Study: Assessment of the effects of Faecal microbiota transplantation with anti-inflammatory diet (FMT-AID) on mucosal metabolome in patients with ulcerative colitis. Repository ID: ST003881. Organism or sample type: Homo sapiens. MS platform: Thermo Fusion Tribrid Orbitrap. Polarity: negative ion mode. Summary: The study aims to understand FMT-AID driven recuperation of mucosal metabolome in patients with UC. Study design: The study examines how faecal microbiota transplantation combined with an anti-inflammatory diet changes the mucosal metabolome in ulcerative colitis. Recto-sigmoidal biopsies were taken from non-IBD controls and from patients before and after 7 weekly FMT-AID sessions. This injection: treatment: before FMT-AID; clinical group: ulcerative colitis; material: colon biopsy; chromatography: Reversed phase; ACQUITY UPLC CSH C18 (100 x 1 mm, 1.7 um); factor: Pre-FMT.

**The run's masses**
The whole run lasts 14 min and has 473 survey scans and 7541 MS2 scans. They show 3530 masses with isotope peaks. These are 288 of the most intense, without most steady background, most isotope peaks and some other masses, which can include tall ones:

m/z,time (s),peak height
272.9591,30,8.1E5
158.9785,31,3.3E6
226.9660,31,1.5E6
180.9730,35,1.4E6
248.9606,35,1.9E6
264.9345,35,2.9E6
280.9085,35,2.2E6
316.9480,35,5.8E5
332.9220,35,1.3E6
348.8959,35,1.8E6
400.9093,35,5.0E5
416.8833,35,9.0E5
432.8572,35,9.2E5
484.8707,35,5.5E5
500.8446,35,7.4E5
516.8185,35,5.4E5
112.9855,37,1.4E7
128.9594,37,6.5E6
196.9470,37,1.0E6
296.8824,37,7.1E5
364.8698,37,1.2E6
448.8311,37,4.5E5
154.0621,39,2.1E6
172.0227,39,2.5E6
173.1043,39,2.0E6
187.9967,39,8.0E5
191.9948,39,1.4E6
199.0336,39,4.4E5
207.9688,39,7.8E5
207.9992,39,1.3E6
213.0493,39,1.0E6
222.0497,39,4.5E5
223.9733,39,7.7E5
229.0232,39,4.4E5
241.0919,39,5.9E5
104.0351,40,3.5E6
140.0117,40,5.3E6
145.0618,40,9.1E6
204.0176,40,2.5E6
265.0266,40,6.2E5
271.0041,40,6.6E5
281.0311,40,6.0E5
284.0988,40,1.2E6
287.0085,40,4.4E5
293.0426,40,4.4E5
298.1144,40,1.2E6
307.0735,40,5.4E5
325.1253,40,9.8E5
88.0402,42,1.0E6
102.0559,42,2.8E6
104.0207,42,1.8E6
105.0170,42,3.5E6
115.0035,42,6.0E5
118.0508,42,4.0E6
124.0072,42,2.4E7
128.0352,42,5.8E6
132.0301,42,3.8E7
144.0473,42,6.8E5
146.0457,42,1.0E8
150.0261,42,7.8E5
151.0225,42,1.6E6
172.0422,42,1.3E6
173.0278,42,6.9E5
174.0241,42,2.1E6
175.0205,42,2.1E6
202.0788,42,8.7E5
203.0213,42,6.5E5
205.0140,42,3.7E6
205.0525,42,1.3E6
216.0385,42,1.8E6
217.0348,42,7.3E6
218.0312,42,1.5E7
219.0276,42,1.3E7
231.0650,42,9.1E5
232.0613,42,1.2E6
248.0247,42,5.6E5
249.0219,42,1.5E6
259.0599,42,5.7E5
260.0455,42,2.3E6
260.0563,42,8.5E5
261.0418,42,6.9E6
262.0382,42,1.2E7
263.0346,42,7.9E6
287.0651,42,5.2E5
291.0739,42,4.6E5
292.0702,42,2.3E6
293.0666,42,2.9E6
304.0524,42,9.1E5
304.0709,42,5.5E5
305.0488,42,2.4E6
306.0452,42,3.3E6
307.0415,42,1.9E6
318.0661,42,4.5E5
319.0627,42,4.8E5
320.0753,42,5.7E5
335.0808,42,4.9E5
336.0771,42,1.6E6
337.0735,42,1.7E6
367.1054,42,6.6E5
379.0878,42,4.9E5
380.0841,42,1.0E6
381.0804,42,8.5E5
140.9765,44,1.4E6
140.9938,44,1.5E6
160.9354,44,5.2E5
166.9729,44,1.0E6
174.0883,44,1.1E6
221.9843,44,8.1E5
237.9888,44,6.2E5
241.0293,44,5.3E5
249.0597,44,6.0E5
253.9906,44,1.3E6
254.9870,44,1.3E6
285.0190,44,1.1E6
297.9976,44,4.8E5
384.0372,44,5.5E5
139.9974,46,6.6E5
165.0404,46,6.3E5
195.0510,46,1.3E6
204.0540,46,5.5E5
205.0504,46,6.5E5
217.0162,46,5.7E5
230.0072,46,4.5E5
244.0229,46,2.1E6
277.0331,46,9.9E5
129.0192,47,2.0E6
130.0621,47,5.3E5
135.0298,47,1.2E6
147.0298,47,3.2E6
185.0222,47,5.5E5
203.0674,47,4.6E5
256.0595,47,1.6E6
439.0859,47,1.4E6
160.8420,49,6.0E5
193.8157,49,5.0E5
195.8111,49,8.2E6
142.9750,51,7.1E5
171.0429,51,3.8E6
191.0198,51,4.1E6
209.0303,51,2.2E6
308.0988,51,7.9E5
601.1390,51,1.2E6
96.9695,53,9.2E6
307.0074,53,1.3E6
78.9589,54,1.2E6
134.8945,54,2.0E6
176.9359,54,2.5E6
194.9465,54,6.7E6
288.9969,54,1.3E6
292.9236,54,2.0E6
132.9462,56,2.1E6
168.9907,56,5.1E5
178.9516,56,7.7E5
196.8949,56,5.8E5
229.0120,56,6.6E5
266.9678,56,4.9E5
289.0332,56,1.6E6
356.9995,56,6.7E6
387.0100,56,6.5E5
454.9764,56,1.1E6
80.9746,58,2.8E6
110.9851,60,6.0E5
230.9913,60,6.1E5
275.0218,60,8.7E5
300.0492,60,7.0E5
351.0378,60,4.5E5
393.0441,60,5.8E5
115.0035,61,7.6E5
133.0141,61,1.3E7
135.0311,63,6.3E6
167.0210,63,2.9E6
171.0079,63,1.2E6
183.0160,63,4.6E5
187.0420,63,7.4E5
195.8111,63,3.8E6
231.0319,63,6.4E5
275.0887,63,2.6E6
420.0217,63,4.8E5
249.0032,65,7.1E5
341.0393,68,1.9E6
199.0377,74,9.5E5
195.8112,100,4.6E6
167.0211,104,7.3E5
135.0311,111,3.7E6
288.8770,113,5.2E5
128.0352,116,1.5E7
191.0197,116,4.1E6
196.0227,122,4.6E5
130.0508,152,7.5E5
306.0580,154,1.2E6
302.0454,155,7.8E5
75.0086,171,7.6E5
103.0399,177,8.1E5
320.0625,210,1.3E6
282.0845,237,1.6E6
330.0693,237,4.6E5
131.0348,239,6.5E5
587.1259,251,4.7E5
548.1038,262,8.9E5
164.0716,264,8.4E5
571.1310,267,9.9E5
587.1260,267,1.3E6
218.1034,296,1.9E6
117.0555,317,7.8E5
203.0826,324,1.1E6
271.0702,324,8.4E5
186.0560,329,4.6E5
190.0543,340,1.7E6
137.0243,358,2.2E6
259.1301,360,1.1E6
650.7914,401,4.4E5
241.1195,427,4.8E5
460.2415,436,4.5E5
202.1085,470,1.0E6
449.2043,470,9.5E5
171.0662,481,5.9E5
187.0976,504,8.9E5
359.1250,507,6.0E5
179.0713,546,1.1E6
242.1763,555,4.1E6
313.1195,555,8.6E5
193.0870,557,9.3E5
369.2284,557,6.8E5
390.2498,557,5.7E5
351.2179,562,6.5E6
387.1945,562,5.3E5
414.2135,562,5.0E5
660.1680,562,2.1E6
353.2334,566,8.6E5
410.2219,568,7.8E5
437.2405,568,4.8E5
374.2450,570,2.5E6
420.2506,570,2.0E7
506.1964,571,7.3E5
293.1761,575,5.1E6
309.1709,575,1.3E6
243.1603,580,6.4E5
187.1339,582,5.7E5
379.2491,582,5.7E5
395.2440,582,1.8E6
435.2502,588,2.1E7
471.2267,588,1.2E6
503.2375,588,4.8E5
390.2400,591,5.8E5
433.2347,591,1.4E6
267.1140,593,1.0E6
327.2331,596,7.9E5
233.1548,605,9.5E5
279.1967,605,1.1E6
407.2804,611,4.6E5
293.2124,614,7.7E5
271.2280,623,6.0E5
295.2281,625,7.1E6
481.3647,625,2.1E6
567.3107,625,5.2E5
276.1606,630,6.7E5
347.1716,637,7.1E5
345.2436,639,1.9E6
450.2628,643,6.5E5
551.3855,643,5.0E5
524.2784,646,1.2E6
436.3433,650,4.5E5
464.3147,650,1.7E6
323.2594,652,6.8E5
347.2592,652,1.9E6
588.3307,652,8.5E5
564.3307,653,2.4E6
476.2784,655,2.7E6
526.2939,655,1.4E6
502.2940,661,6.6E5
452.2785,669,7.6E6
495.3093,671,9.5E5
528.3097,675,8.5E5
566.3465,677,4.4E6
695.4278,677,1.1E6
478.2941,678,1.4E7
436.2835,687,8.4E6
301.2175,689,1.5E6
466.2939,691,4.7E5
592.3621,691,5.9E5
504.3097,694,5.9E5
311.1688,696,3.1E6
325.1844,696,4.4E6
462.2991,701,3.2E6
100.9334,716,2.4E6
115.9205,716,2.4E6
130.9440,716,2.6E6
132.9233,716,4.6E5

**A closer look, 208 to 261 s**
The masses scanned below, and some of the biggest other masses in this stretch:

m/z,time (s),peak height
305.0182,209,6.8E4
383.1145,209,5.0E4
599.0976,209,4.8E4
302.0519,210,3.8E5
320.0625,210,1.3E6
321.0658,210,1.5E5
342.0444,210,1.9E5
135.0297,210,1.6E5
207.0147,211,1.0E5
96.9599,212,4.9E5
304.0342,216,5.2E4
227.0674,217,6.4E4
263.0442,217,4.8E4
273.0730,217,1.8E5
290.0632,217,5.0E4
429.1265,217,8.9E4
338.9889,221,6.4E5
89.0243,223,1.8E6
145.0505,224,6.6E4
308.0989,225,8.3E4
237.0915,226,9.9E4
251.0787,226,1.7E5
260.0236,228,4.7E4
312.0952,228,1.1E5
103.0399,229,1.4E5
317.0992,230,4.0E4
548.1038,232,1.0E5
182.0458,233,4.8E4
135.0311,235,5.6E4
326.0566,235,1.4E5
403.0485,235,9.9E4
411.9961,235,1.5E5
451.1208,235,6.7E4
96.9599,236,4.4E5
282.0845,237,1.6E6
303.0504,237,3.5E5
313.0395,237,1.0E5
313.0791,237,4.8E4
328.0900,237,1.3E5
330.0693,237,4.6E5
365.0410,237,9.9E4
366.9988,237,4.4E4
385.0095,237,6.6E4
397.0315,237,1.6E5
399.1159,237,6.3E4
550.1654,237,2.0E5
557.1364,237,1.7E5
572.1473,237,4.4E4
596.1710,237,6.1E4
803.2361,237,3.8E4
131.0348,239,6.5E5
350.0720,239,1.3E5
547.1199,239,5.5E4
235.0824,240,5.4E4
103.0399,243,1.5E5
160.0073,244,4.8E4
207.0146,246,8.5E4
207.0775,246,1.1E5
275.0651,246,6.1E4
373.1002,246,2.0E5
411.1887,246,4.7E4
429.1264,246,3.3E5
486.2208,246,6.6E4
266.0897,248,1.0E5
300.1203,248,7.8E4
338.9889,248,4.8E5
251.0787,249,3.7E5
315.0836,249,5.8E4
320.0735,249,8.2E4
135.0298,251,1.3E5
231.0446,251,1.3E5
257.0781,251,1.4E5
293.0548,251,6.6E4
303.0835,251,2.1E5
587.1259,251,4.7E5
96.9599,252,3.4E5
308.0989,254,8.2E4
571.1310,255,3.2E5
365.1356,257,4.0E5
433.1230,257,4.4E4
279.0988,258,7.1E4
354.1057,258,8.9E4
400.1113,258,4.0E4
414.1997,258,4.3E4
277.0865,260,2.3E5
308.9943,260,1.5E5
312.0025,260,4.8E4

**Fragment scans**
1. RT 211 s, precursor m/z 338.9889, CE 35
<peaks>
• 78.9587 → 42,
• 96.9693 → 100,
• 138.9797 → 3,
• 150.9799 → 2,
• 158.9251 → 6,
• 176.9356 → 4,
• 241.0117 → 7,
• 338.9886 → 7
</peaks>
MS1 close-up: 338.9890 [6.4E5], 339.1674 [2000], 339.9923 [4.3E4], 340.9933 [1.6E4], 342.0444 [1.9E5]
Likely formula C6H14O12P2 ([M-H]-, ion C6H13O12P2-). Estimated probability 0.99. Class: Organooxygen compounds.
Fragment ions:
78.9587 = O3P-
96.9693 = H2O4P-
241.0117 = C6H10O8P- loss of H3PO4
338.9886 = C6H13O12P2- precursor

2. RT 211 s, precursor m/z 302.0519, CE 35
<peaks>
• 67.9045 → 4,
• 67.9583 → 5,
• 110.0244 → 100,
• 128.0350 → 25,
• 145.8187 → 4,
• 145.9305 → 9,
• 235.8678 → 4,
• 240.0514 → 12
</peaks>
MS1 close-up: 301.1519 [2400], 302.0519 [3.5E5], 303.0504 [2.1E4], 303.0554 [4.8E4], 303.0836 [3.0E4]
Likely formula C11H13NO9 ([M-H]-, ion C11H12NO9-). Estimated probability 0.96. Class: Carboxylic acids and derivatives.
Fragment ions:
110.0244 = C5H4NO2-
128.0350 = C5H6NO3-
240.0514 = C10H10NO6- loss of CH2O3
Candidates for C11H13NO9 [M-H]-, with the chance of each:
O=C(O)CCC(C(=O)O)N1C(=O)CC(O)(CC(=O)O)C1=O 0.12
O=C(O)C=C(CC(=O)NC(CCC(=O)O)C(=O)O)C(=O)O (in silico) 0.11
something else 0.77

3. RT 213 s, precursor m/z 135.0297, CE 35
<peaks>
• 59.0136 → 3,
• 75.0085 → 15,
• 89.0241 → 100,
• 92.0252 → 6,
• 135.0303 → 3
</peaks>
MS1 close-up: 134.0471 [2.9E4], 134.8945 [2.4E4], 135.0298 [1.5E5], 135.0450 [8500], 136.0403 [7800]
The ion is C4H7O5-. Possibly formed in the source. Estimated probability 1.00.
Fragment ions:
75.0085 = C2H3O3- loss of C2H4O2
89.0241 = C3H5O3- loss of CH2O2
135.0303 = C4H7O5- precursor

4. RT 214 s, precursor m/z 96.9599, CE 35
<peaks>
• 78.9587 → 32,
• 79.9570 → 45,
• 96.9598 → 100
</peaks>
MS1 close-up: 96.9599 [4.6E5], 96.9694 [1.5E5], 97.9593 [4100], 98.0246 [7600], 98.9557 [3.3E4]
The ion is HO4S-. Possibly formed in the source. Estimated probability 0.95.

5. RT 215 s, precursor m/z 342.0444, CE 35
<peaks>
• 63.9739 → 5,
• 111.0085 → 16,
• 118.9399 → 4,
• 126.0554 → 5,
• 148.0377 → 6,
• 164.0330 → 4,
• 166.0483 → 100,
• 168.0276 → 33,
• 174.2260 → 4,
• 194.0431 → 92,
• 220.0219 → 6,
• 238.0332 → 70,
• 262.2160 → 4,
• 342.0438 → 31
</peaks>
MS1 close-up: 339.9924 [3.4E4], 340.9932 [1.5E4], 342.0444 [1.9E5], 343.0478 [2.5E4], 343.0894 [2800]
Likely formula C11H15NO10 ([M+Na-2H]-, ion C11H13NNaO10-). Estimated probability 0.93. Class: Carboxylic acids and derivatives. This ion alone may not settle the call.
Fragment ions:
111.0085 = C5H3O3-
126.0554 = C6H8NO2-
148.0377 = C6H7NNaO2-
166.0483 = C6H9NNaO3-
168.0276 = C5H7NNaO4-
194.0431 = C7H9NNaO4-
220.0219 = C8H7NNaO5-
238.0332 = C8H9NNaO6-
342.0438 = C11H13NNaO10- precursor

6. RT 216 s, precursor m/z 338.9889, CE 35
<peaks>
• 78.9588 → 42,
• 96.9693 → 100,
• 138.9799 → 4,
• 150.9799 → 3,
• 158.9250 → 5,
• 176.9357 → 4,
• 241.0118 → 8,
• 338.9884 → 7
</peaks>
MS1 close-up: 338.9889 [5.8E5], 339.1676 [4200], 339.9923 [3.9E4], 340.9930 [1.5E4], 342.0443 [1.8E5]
Likely formula C6H14O12P2 ([M-H]-, ion C6H13O12P2-). Estimated probability 0.99. Class: Organooxygen compounds.
Fragment ions:
78.9588 = O3P-
96.9693 = H2O4P-
241.0118 = C6H10O8P- loss of H3PO4
338.9884 = C6H13O12P2- precursor

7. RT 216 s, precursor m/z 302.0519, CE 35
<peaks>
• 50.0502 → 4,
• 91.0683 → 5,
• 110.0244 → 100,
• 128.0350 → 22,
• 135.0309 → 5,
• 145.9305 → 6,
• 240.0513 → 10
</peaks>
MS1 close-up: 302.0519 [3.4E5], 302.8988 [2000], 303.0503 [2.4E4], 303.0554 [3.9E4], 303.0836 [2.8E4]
Likely formula C11H13NO9 ([M-H]-, ion C11H12NO9-). Estimated probability 0.96. Class: Carboxylic acids and derivatives.
Fragment ions:
110.0244 = C5H4NO2-
128.0350 = C5H6NO3-
240.0513 = C10H10NO6- loss of CH2O3
Candidates for C11H13NO9 [M-H]-, with the chance of each:
O=C(O)CCC(C(=O)O)N1C(=O)CC(O)(CC(=O)O)C1=O 0.12
O=C(O)C=C(CC(=O)NC(CCC(=O)O)C(=O)O)C(=O)O (in silico) 0.11
something else 0.77

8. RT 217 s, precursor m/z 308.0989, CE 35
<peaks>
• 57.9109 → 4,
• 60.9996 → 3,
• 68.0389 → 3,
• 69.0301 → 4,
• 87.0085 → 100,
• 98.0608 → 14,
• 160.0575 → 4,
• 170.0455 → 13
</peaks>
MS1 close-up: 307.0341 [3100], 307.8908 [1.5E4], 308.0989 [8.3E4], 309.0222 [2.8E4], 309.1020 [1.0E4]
The ion is C11H18NO9-. Estimated probability 1.00. Class: Organooxygen compounds.
Fragment ions:
87.0085 = C3H3O3-
98.0608 = C5H8NO-
170.0455 = C7H8NO4-

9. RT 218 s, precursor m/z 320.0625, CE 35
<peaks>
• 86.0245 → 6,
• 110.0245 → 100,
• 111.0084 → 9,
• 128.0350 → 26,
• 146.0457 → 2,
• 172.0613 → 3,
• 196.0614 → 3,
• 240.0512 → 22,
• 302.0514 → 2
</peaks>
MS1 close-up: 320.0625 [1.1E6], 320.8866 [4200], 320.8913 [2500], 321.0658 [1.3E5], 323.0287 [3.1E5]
Comes out with scan 5, and together they fit one molecule, C11H15NO10, as [M+Na-2H]- there and [M-H]- here. The ion is then C11H14NO10-.
Fragment ions:
86.0245 = C3H4NO2-
110.0245 = C5H4NO2-
111.0084 = C5H3O3-
128.0350 = C5H6NO3-
240.0512 = C10H10NO6- loss of CH4O4
Candidates for C11H15NO10 [M-H]-, with the chance of each:
O=C(O)CCC(NC(=O)CC(O)(CC(=O)O)C(=O)O)C(=O)O 0.47
O=C(O)CCC(NC(=O)C(O)(CC(=O)O)CC(=O)O)C(=O)O 0.30
something else 0.23

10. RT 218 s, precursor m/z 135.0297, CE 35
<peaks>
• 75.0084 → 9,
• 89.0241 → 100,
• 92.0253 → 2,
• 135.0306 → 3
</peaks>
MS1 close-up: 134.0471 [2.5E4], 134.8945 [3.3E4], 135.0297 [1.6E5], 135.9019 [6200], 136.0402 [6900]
The ion is C4H7O5-. Possibly formed in the source. Estimated probability 1.00.
Fragment ions:
75.0084 = C2H3O3- loss of C2H4O2
89.0241 = C3H5O3- loss of CH2O2
135.0306 = C4H7O5- precursor

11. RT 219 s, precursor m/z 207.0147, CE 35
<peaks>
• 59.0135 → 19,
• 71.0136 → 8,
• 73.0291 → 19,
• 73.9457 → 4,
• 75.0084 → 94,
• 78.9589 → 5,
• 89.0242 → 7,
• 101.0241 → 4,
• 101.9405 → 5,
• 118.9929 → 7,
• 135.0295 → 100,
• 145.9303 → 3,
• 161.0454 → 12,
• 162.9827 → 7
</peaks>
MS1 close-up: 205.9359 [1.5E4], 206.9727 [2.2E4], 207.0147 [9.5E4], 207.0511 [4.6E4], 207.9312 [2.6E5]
Likely formula C6H8O8 ([M-H]-, ion C6H7O8-). Estimated probability 0.98.
Fragment ions:
59.0135 = C2H3O2-
71.0136 = C3H3O2-
73.0291 = C3H5O2-
75.0084 = C2H3O3-
89.0242 = C3H5O3-
135.0295 = C4H7O5- loss of C2O3
Candidates for C6H8O8 [M-H]-, with the chance of each:
3,4-dihydroxy-2-oxalooxybutanoic acid, O=C(O)C(=O)OC(C(=O)O)C(O)CO 0.37
2,3-dihydroxy-4-oxalooxybutanoic acid, O=C(O)C(=O)OCC(O)C(O)C(=O)O (in silico) 0.07
2,4-dihydroxy-3-oxalooxybutanoic acid, O=C(O)C(=O)OC(CO)C(O)C(=O)O (in silico) 0.03
something else 0.53

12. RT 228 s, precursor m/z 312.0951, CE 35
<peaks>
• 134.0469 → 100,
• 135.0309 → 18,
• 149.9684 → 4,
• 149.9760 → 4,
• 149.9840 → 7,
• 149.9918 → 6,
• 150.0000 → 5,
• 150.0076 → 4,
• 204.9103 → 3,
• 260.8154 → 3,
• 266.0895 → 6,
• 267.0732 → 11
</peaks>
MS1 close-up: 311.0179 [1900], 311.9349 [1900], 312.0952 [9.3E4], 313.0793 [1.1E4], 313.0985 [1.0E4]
The ion is C11H14N5O6-. Estimated probability 1.00. Class: Purine nucleosides.
Fragment ions:
134.0469 = C5H4N5-
135.0309 = C5H3N4O-
266.0895 = C10H12N5O4- loss of CH2O2
267.0732 = C10H11N4O5- loss of CH3NO

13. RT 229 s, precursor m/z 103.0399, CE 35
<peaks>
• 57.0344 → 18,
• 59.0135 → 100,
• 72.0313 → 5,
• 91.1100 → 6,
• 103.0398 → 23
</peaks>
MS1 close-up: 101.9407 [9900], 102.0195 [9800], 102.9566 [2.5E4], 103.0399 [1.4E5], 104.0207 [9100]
Tentative composition C4H7O3-. Estimated probability 0.73.
Fragment ions:
57.0344 = C3H5O- loss of CH2O2
59.0135 = C2H3O2- loss of C2H4O
103.0398 = C4H7O3- precursor

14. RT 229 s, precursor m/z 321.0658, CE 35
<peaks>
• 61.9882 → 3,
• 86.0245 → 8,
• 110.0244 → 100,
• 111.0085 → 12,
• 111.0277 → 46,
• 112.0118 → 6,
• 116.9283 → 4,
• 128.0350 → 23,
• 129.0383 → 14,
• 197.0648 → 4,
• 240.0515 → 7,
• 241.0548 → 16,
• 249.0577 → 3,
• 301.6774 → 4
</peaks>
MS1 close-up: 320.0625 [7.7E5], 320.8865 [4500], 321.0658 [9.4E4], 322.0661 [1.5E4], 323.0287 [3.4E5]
Likely formula C11H15NO10 ([M-H]-, ion C11H14NO10-). Estimated probability 0.93. Class: Carboxylic acids and derivatives. What was isolated is the M+1 isotope of that ion.

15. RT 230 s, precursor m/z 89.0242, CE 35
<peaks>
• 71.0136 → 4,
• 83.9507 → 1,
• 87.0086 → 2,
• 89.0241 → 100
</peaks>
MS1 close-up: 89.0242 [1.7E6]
Tentative composition C3H5O3-. Estimated probability 0.71.
Fragment ions:
71.0136 = C3H3O2- loss of H2O
89.0241 = C3H5O3- precursor
Candidates for C3H6O3 [M-H]-, with the chance of each:
1,1-dihydroxypropan-2-one, CC(=O)C(O)O 0.08
Dihydroxyacetone, O=C(CO)CO 0.04
Lactic acid, CC(O)C(=O)O 0.03
something else 0.85

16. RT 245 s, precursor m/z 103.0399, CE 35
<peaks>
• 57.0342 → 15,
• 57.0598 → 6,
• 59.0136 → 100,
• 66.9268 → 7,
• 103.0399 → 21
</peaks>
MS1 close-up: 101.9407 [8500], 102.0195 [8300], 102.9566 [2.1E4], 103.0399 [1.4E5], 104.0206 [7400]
The ion is C4H7O3-. Estimated probability 0.99.
Fragment ions:
57.0342 = C3H5O- loss of CH2O2
59.0136 = C2H3O2- loss of C2H4O
103.0399 = C4H7O3- precursor

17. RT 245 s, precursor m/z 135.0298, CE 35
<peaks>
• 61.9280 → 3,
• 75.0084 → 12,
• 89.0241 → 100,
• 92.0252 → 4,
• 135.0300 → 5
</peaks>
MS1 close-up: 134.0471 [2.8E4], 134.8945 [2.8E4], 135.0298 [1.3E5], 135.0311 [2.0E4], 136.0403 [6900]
The ion is C4H7O5-. Possibly formed in the source. Estimated probability 1.00.
Fragment ions:
75.0084 = C2H3O3- loss of C2H4O2
89.0241 = C3H5O3- loss of CH2O2
135.0300 = C4H7O5- precursor

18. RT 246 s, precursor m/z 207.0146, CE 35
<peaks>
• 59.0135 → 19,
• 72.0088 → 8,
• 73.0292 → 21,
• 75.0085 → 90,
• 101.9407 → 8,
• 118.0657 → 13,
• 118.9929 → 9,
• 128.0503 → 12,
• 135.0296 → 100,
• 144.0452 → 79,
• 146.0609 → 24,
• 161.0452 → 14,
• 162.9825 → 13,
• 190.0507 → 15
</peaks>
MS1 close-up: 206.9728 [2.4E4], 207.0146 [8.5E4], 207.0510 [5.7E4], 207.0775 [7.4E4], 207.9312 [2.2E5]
Likely formula C6H8O8 ([M-H]-, ion C6H7O8-). Estimated probability 0.99.
Fragment ions:
59.0135 = C2H3O2-
73.0292 = C3H5O2-
75.0085 = C2H3O3-
135.0296 = C4H7O5- loss of C2O3
Candidates for C6H8O8 [M-H]-, with the chance of each:
3,4-dihydroxy-2-oxalooxybutanoic acid, O=C(O)C(=O)OC(C(=O)O)C(O)CO 0.35
something else 0.65

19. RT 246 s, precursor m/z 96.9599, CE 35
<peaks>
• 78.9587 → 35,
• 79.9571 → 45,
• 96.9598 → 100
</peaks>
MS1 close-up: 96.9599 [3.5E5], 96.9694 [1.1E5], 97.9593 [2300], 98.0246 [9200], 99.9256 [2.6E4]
The ion is HO4S-. Possibly formed in the source. Estimated probability 0.98.

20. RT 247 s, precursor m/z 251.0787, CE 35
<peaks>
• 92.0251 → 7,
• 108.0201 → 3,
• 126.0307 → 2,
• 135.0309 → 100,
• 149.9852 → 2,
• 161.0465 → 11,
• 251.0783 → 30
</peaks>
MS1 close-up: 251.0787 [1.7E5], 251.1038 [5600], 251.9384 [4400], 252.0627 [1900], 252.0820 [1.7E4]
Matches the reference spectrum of Deoxyinosine. Formula C10H12N4O4, ion [M-H]-, structure O=c1[nH]cnc2c1ncn2C1CC(O)C(CO)O1. Stereochemistry is not determined. (Purine nucleosides).
Fragment ions:
92.0251 = C4H2N3-
108.0201 = C4H2N3O-
126.0307 = C4H4N3O2-
135.0309 = C5H3N4O- from *n1cnc2c(=O)[nH]cnc21
161.0465 = C7H5N4O- loss of C3H6O3
251.0783 = C10H11N4O4- precursor

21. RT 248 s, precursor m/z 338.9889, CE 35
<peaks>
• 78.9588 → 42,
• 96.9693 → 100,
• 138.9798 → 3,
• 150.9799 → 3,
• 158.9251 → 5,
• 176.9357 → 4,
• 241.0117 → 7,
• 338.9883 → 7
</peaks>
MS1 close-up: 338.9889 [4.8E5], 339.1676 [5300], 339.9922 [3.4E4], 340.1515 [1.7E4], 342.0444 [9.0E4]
Likely formula C6H14O12P2 ([M-H]-, ion C6H13O12P2-). Estimated probability 0.99. Class: Organooxygen compounds.
Fragment ions:
78.9588 = O3P-
96.9693 = H2O4P-
241.0117 = C6H10O8P- loss of H3PO4
338.9883 = C6H13O12P2- precursor

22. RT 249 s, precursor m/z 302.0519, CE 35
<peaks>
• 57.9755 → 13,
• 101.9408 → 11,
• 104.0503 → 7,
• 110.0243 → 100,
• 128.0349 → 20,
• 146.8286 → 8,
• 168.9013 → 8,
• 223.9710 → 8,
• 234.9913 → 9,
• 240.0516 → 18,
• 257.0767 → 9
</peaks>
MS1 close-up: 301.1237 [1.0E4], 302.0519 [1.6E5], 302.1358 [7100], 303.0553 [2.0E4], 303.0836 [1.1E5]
Likely formula C11H13NO9 ([M-H]-, ion C11H12NO9-). Estimated probability 0.93. Class: Carboxylic acids and derivatives.
Fragment ions:
104.0503 = C7H6N-
110.0243 = C5H4NO2-
128.0349 = C5H6NO3-
240.0516 = C10H10NO6- loss of CH2O3
Candidates for C11H13NO9 [M-H]-, with the chance of each:
O=C(O)CCC(C(=O)O)N1C(=O)CC(O)(CC(=O)O)C1=O 0.12
O=C(O)C=C(CC(=O)NC(CCC(=O)O)C(=O)O)C(=O)O (in silico) 0.11
something else 0.77

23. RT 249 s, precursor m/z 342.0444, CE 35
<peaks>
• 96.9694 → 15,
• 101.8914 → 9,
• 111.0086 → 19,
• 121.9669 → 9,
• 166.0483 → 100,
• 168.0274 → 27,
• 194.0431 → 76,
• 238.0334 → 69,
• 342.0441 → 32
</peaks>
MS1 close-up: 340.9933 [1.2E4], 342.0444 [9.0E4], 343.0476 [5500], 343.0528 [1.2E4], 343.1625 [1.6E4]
Likely formula C11H15NO10 ([M+Na-2H]-, ion C11H13NNaO10-). Estimated probability 0.93. Class: Carboxylic acids and derivatives. This ion alone may not settle the call.
Fragment ions:
111.0086 = C5H3O3-
166.0483 = C6H9NNaO3-
168.0274 = C5H7NNaO4-
194.0431 = C7H9NNaO4-
238.0334 = C8H9NNaO6-
342.0441 = C11H13NNaO10- precursor

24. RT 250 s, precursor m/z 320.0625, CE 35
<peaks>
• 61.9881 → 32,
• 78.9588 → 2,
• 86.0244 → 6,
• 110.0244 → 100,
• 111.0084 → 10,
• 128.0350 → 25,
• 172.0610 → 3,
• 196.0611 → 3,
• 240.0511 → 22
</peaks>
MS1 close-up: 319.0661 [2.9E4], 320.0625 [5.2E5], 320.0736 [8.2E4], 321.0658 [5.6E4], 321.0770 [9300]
This mass peaks at the same time as that of scan 5, and together they fit one molecule, C11H15NO10, as [M+Na-2H]- there and [M-H]- here. The ion is then C11H14NO10-.
Fragment ions:
86.0244 = C3H4NO2-
110.0244 = C5H4NO2-
111.0084 = C5H3O3-
128.0350 = C5H6NO3-
240.0511 = C10H10NO6- loss of CH4O4

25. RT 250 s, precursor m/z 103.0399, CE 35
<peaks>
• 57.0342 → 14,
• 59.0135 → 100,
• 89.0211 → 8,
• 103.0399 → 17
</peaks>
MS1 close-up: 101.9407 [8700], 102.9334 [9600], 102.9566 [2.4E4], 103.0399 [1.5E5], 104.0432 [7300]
The ion is C4H7O3-. Estimated probability 0.92.
Fragment ions:
57.0342 = C3H5O- loss of CH2O2
59.0135 = C2H3O2- loss of C2H4O
103.0399 = C4H7O3- precursor

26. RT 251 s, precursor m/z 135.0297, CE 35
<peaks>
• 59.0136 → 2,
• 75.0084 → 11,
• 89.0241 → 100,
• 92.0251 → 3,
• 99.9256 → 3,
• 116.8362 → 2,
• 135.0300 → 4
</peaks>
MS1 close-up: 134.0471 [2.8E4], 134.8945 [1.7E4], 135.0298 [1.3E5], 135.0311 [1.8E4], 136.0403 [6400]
The ion is C4H7O5-. Estimated probability 1.00.
Fragment ions:
75.0084 = C2H3O3- loss of C2H4O2
89.0241 = C3H5O3- loss of CH2O2
135.0300 = C4H7O5- precursor

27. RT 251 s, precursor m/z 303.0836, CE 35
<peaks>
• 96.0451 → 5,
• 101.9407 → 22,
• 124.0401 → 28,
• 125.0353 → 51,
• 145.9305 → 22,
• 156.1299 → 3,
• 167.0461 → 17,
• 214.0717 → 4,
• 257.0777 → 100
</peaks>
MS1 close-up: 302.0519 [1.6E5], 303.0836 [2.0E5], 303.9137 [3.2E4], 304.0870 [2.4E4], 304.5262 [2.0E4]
Tentative: 5-Methyluridine (C10H14N2O6, [M+HCOO]-), Cc1cn(C2OC(CO)C(O)C2O)c(=O)[nH]c1=O, or a close isomer. (Nucleosides, nucleotides, and analogues > Pyrimidine nucleosides).
Fragment ions:
124.0401 = C6H6NO2-
125.0353 = C5H5N2O2-
167.0461 = C7H7N2O3-
214.0717 = C9H12NO5- loss of C2H3NO3
257.0777 = C10H13N2O6- loss of CH2O2

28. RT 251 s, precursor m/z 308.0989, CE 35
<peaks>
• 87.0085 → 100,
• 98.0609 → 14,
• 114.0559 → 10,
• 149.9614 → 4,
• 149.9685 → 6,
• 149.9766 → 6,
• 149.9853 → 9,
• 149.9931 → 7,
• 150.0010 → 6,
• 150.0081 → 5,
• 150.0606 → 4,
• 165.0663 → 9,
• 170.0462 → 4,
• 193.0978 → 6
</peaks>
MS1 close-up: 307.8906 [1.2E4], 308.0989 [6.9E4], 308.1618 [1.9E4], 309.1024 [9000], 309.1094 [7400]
The ion is C11H18NO9-. Estimated probability 1.00. Class: Organooxygen compounds.
Fragment ions:
87.0085 = C3H3O3-
98.0609 = C5H8NO-
114.0559 = C5H8NO2-
149.9685 = C2NO7-
170.0462 = C7H8NO4-

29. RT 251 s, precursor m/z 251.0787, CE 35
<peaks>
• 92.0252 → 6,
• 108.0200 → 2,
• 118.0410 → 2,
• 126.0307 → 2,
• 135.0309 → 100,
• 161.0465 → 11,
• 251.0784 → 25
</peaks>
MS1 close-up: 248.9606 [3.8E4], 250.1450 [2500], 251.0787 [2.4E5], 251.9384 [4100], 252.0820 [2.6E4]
[M-H]- of Deoxyinosine (C10H12N4O4); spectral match. O=c1[nH]cnc2c1ncn2C1CC(O)C(CO)O1 No standard was run, so an isomer is possible. Class: Nucleosides, nucleotides, and analogues > Purine nucleosides.
Fragment ions:
92.0252 = C4H2N3-
108.0200 = C4H2N3O-
118.0410 = C6H4N3-
126.0307 = C4H4N3O2-
135.0309 = C5H3N4O- from *n1cnc2c(=O)[nH]cnc21
161.0465 = C7H5N4O- loss of C3H6O3
251.0784 = C10H11N4O4- precursor

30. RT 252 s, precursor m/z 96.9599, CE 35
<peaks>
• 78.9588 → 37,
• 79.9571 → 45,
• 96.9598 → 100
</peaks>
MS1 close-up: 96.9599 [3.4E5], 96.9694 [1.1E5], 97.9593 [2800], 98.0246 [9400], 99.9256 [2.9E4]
The ion is HO4S-. Possibly formed in the source. Estimated probability 0.96.

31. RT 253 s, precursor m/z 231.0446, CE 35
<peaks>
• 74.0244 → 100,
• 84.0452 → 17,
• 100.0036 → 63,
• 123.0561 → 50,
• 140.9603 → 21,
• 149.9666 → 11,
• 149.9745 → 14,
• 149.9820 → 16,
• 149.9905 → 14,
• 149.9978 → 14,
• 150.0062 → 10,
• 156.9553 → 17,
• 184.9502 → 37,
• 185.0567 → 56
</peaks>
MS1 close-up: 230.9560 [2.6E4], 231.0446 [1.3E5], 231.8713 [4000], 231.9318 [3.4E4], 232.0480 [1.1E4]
Likely formula C8H12N2O4S ([M-H]-, ion C8H11N2O4S-). Estimated probability 0.93. Class: Carboxylic acids and derivatives.
Fragment ions:
74.0244 = C2H4NO2-
84.0452 = C4H6NO-
100.0036 = C3H2NO3-
123.0561 = C6H7N2O-
185.0567 = C7H9N2O4- loss of CH2S
Candidates for C8H12N2O4S [M-H]-, with the chance of each:
2-[(3-acetyl-1,3-thiazolidine-4-carbonyl)amino]acetic acid, CC(=O)N1CSCC1C(=O)NCC(=O)O 0.47
O=C(O)CNC(=O)CC(=O)C1CSCN1 (in silico) 0.05
something else 0.48

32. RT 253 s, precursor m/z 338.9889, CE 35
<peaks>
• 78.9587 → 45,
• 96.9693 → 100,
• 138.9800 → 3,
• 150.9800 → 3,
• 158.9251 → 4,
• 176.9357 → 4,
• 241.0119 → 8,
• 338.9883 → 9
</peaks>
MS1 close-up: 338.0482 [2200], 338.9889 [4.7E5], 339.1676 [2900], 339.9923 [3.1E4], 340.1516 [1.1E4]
Likely formula C6H14O12P2 ([M-H]-, ion C6H13O12P2-). Estimated probability 0.99. Class: Organooxygen compounds.
Fragment ions:
78.9587 = O3P-
96.9693 = H2O4P-
241.0119 = C6H10O8P- loss of H3PO4
338.9883 = C6H13O12P2- precursor

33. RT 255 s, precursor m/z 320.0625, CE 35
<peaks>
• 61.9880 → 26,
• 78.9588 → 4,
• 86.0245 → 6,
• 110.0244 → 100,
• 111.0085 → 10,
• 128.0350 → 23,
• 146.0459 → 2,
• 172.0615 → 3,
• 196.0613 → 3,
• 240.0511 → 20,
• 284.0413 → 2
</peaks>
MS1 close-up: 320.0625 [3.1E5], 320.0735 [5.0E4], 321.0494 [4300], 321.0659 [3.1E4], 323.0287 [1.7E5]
This mass peaks at the same time as that of scan 5, and the two masses fit one molecule, C11H15NO10, as [M+Na-2H]- there and [M-H]- here. The ion is then C11H14NO10-.
Fragment ions:
86.0245 = C3H4NO2-
110.0244 = C5H4NO2-
111.0085 = C5H3O3-
128.0350 = C5H6NO3-
240.0511 = C10H10NO6- loss of CH4O4

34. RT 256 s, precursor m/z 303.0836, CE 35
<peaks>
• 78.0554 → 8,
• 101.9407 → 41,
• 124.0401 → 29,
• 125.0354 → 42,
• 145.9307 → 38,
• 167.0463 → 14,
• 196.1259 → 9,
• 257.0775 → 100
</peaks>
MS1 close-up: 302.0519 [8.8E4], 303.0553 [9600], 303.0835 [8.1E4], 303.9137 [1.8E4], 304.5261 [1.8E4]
The ion is C11H15N2O8-. Estimated probability 1.00. Class: Pyrimidine nucleosides.
Fragment ions:
78.0554 = C2H8NO2-
124.0401 = C6H6NO2-
125.0354 = C5H5N2O2-
167.0463 = C7H7N2O3-
257.0775 = C10H13N2O6- loss of CH2O2

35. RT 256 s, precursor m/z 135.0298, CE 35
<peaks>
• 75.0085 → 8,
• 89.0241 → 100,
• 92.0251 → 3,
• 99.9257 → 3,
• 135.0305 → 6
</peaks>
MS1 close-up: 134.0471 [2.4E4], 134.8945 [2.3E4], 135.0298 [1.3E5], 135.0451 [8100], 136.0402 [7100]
The ion is C4H7O5-. Possibly formed in the source. Estimated probability 1.00.
Fragment ions:
75.0085 = C2H3O3- loss of C2H4O2
89.0241 = C3H5O3- loss of CH2O2
135.0305 = C4H7O5- precursor

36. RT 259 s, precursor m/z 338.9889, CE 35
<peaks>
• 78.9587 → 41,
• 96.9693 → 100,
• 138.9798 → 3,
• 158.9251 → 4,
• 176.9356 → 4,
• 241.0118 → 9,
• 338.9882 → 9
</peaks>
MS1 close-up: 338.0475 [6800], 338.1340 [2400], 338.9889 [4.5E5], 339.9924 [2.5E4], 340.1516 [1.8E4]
Likely formula C6H14O12P2 ([M-H]-, ion C6H13O12P2-). Estimated probability 0.99. Class: Organooxygen compounds.
Fragment ions:
78.9587 = O3P-
96.9693 = H2O4P-
241.0118 = C6H10O8P- loss of H3PO4
338.9882 = C6H13O12P2- precursor

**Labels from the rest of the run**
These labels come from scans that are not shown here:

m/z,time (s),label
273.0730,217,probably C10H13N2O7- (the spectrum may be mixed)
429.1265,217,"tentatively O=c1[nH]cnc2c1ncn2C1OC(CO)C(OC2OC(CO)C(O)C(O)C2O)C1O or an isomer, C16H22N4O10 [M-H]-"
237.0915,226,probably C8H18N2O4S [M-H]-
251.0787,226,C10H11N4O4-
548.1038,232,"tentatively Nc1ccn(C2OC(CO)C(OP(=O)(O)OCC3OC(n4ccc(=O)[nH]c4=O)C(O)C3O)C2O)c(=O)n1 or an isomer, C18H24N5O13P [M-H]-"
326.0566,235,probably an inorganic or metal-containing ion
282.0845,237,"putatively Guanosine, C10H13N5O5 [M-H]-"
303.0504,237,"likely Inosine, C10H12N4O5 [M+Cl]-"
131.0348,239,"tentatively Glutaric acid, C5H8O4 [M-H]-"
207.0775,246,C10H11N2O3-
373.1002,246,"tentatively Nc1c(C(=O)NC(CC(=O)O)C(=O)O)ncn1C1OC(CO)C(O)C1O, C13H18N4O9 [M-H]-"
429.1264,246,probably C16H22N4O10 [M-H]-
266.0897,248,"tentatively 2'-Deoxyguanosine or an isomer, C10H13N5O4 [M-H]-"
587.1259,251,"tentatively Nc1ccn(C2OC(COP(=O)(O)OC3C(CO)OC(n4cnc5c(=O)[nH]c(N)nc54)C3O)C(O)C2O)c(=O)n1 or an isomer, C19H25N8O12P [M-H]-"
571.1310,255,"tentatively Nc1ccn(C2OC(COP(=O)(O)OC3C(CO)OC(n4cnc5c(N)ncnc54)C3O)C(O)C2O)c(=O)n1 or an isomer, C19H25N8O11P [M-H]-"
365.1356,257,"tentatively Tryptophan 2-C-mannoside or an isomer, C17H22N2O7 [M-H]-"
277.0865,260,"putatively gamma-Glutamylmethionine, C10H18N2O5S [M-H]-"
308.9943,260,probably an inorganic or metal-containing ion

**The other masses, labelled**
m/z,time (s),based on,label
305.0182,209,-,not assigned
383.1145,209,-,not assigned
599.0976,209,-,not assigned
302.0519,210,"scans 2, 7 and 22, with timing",probably [M-H-H2O]- of the molecule that gives 320.0625 (C11H15NO10)
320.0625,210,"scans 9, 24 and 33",probably C11H15NO10 [M-H]-
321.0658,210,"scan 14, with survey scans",probably an isotope peak of 320.0625
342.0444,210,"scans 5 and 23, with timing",probably [M+Na-2H]- of the molecule that gives 320.0625 (C11H15NO10)
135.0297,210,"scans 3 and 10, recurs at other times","C4H7O5- (perhaps background, or a peak's tail)"
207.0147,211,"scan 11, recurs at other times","probably C6H8O8 [M-H]- (perhaps background, or a peak's tail)"
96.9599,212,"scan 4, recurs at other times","probably HO4S- (perhaps background, or a peak's tail)"
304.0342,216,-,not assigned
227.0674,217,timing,probably [M-H]- of the molecule that gives 273.0730 (C9H12N2O5)
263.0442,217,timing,probably [M+Cl]- of the molecule that gives 273.0730 (C9H12N2O5)
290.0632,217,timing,probably [M+NO3]- of the molecule that gives 273.0730 (C9H12N2O5)
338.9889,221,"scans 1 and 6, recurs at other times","probably C6H14O12P2 [M-H]- (perhaps background, or a peak's tail)"
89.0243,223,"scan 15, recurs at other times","tentatively C3H5O3- (perhaps background, or a peak's tail)"
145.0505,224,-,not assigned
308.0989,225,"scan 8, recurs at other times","C11H18NO9- (perhaps background, or a peak's tail)"
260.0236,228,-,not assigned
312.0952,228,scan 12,C11H14N5O6-
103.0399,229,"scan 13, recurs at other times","tentatively C4H7O3- (perhaps background, or a peak's tail)"
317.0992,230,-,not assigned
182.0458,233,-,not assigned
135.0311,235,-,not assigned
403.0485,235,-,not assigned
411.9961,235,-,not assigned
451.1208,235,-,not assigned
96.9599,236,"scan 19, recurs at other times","probably HO4S- (perhaps background, or a peak's tail)"
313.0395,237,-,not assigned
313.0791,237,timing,probably [M+HCOO]- of the molecule that gives 303.0504 (likely Inosine)
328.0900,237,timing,probably [M+HCOO]- of the molecule that gives 282.0845 (putatively Guanosine)
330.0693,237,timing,probably [M+NO3]- of the molecule that gives 303.0504 (likely Inosine)
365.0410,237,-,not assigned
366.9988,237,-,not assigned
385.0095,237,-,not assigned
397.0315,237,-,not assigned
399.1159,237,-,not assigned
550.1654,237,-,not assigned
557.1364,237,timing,probably [2M+Na-2H]- of the molecule that gives 303.0504 (likely Inosine)
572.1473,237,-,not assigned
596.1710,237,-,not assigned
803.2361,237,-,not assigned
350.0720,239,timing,probably [M-H+HCOONa]- of the molecule that gives 282.0845 (putatively Guanosine)
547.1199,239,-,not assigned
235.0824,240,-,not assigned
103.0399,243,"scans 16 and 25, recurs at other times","C4H7O3- (perhaps background, or a peak's tail)"
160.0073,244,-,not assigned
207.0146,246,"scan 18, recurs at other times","probably C6H8O8 [M-H]- (perhaps background, or a peak's tail)"
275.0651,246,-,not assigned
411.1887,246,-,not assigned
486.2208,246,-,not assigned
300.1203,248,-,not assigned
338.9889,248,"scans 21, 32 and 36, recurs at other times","probably C6H14O12P2 [M-H]- (perhaps background, or a peak's tail)"
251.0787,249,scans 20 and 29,"putatively Deoxyinosine, C10H12N4O4 [M-H]-"
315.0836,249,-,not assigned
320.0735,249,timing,probably [M+NO3]- of the molecule that gives 303.0835 (tentatively 5-Methyluridine or an isomer)
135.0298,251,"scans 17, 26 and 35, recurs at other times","C4H7O5- (perhaps background, or a peak's tail)"
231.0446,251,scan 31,probably C8H12N2O4S [M-H]-
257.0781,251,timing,probably [M-H]- of the molecule that gives 303.0835 (tentatively 5-Methyluridine or an isomer)
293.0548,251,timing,probably [M+Cl]- of the molecule that gives 303.0835 (tentatively 5-Methyluridine or an isomer)
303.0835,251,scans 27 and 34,"tentatively 5-Methyluridine or an isomer, C10H14N2O6 [M+HCOO]-"
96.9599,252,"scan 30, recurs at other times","probably HO4S- (perhaps background, or a peak's tail)"
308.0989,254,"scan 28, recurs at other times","C11H18NO9- (perhaps background, or a peak's tail)"
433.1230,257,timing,probably [M-H+HCOONa]- of the molecule that gives 365.1356 (tentatively Tryptophan 2-C-mannoside or an isomer)
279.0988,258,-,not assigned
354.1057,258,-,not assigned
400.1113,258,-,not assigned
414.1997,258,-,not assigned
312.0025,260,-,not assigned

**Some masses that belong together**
- At 210 s, 3 masses probably come from one molecule, C11H15NO10: 320.0625 [M-H]-, 342.0444 [M+Na-2H]- and 302.0519 [M-H-H2O]-.
- At 217 s, 4 masses probably come from one molecule, C9H12N2O5: 273.0730 [M+HCOO]-, 227.0674 [M-H]-, 263.0442 [M+Cl]- and 290.0632 [M+NO3]-.
- At 237 s, 3 masses probably come from one molecule, putatively Guanosine (C10H13N5O5): 282.0845 [M-H]-, 328.0900 [M+HCOO]- and 350.0720 [M-H+HCOONa]-.
- At 237 s, 4 masses probably come from one molecule, likely Inosine (C10H12N4O5): 303.0504 [M+Cl]-, 313.0791 [M+HCOO]-, 330.0693 [M+NO3]- and 557.1364 [2M+Na-2H]-.
- At 251 s, 4 masses probably come from one molecule, tentatively 5-Methyluridine or an isomer (C10H14N2O6): 303.0835 [M+HCOO]-, 257.0781 [M-H]-, 293.0548 [M+Cl]- and 320.0735 [M+NO3]-.
- At 257 s, 2 masses probably come from one molecule, tentatively Tryptophan 2-C-mannoside or an isomer (C17H22N2O7): 365.1356 [M-H]- and 433.1230 [M-H+HCOONa]-.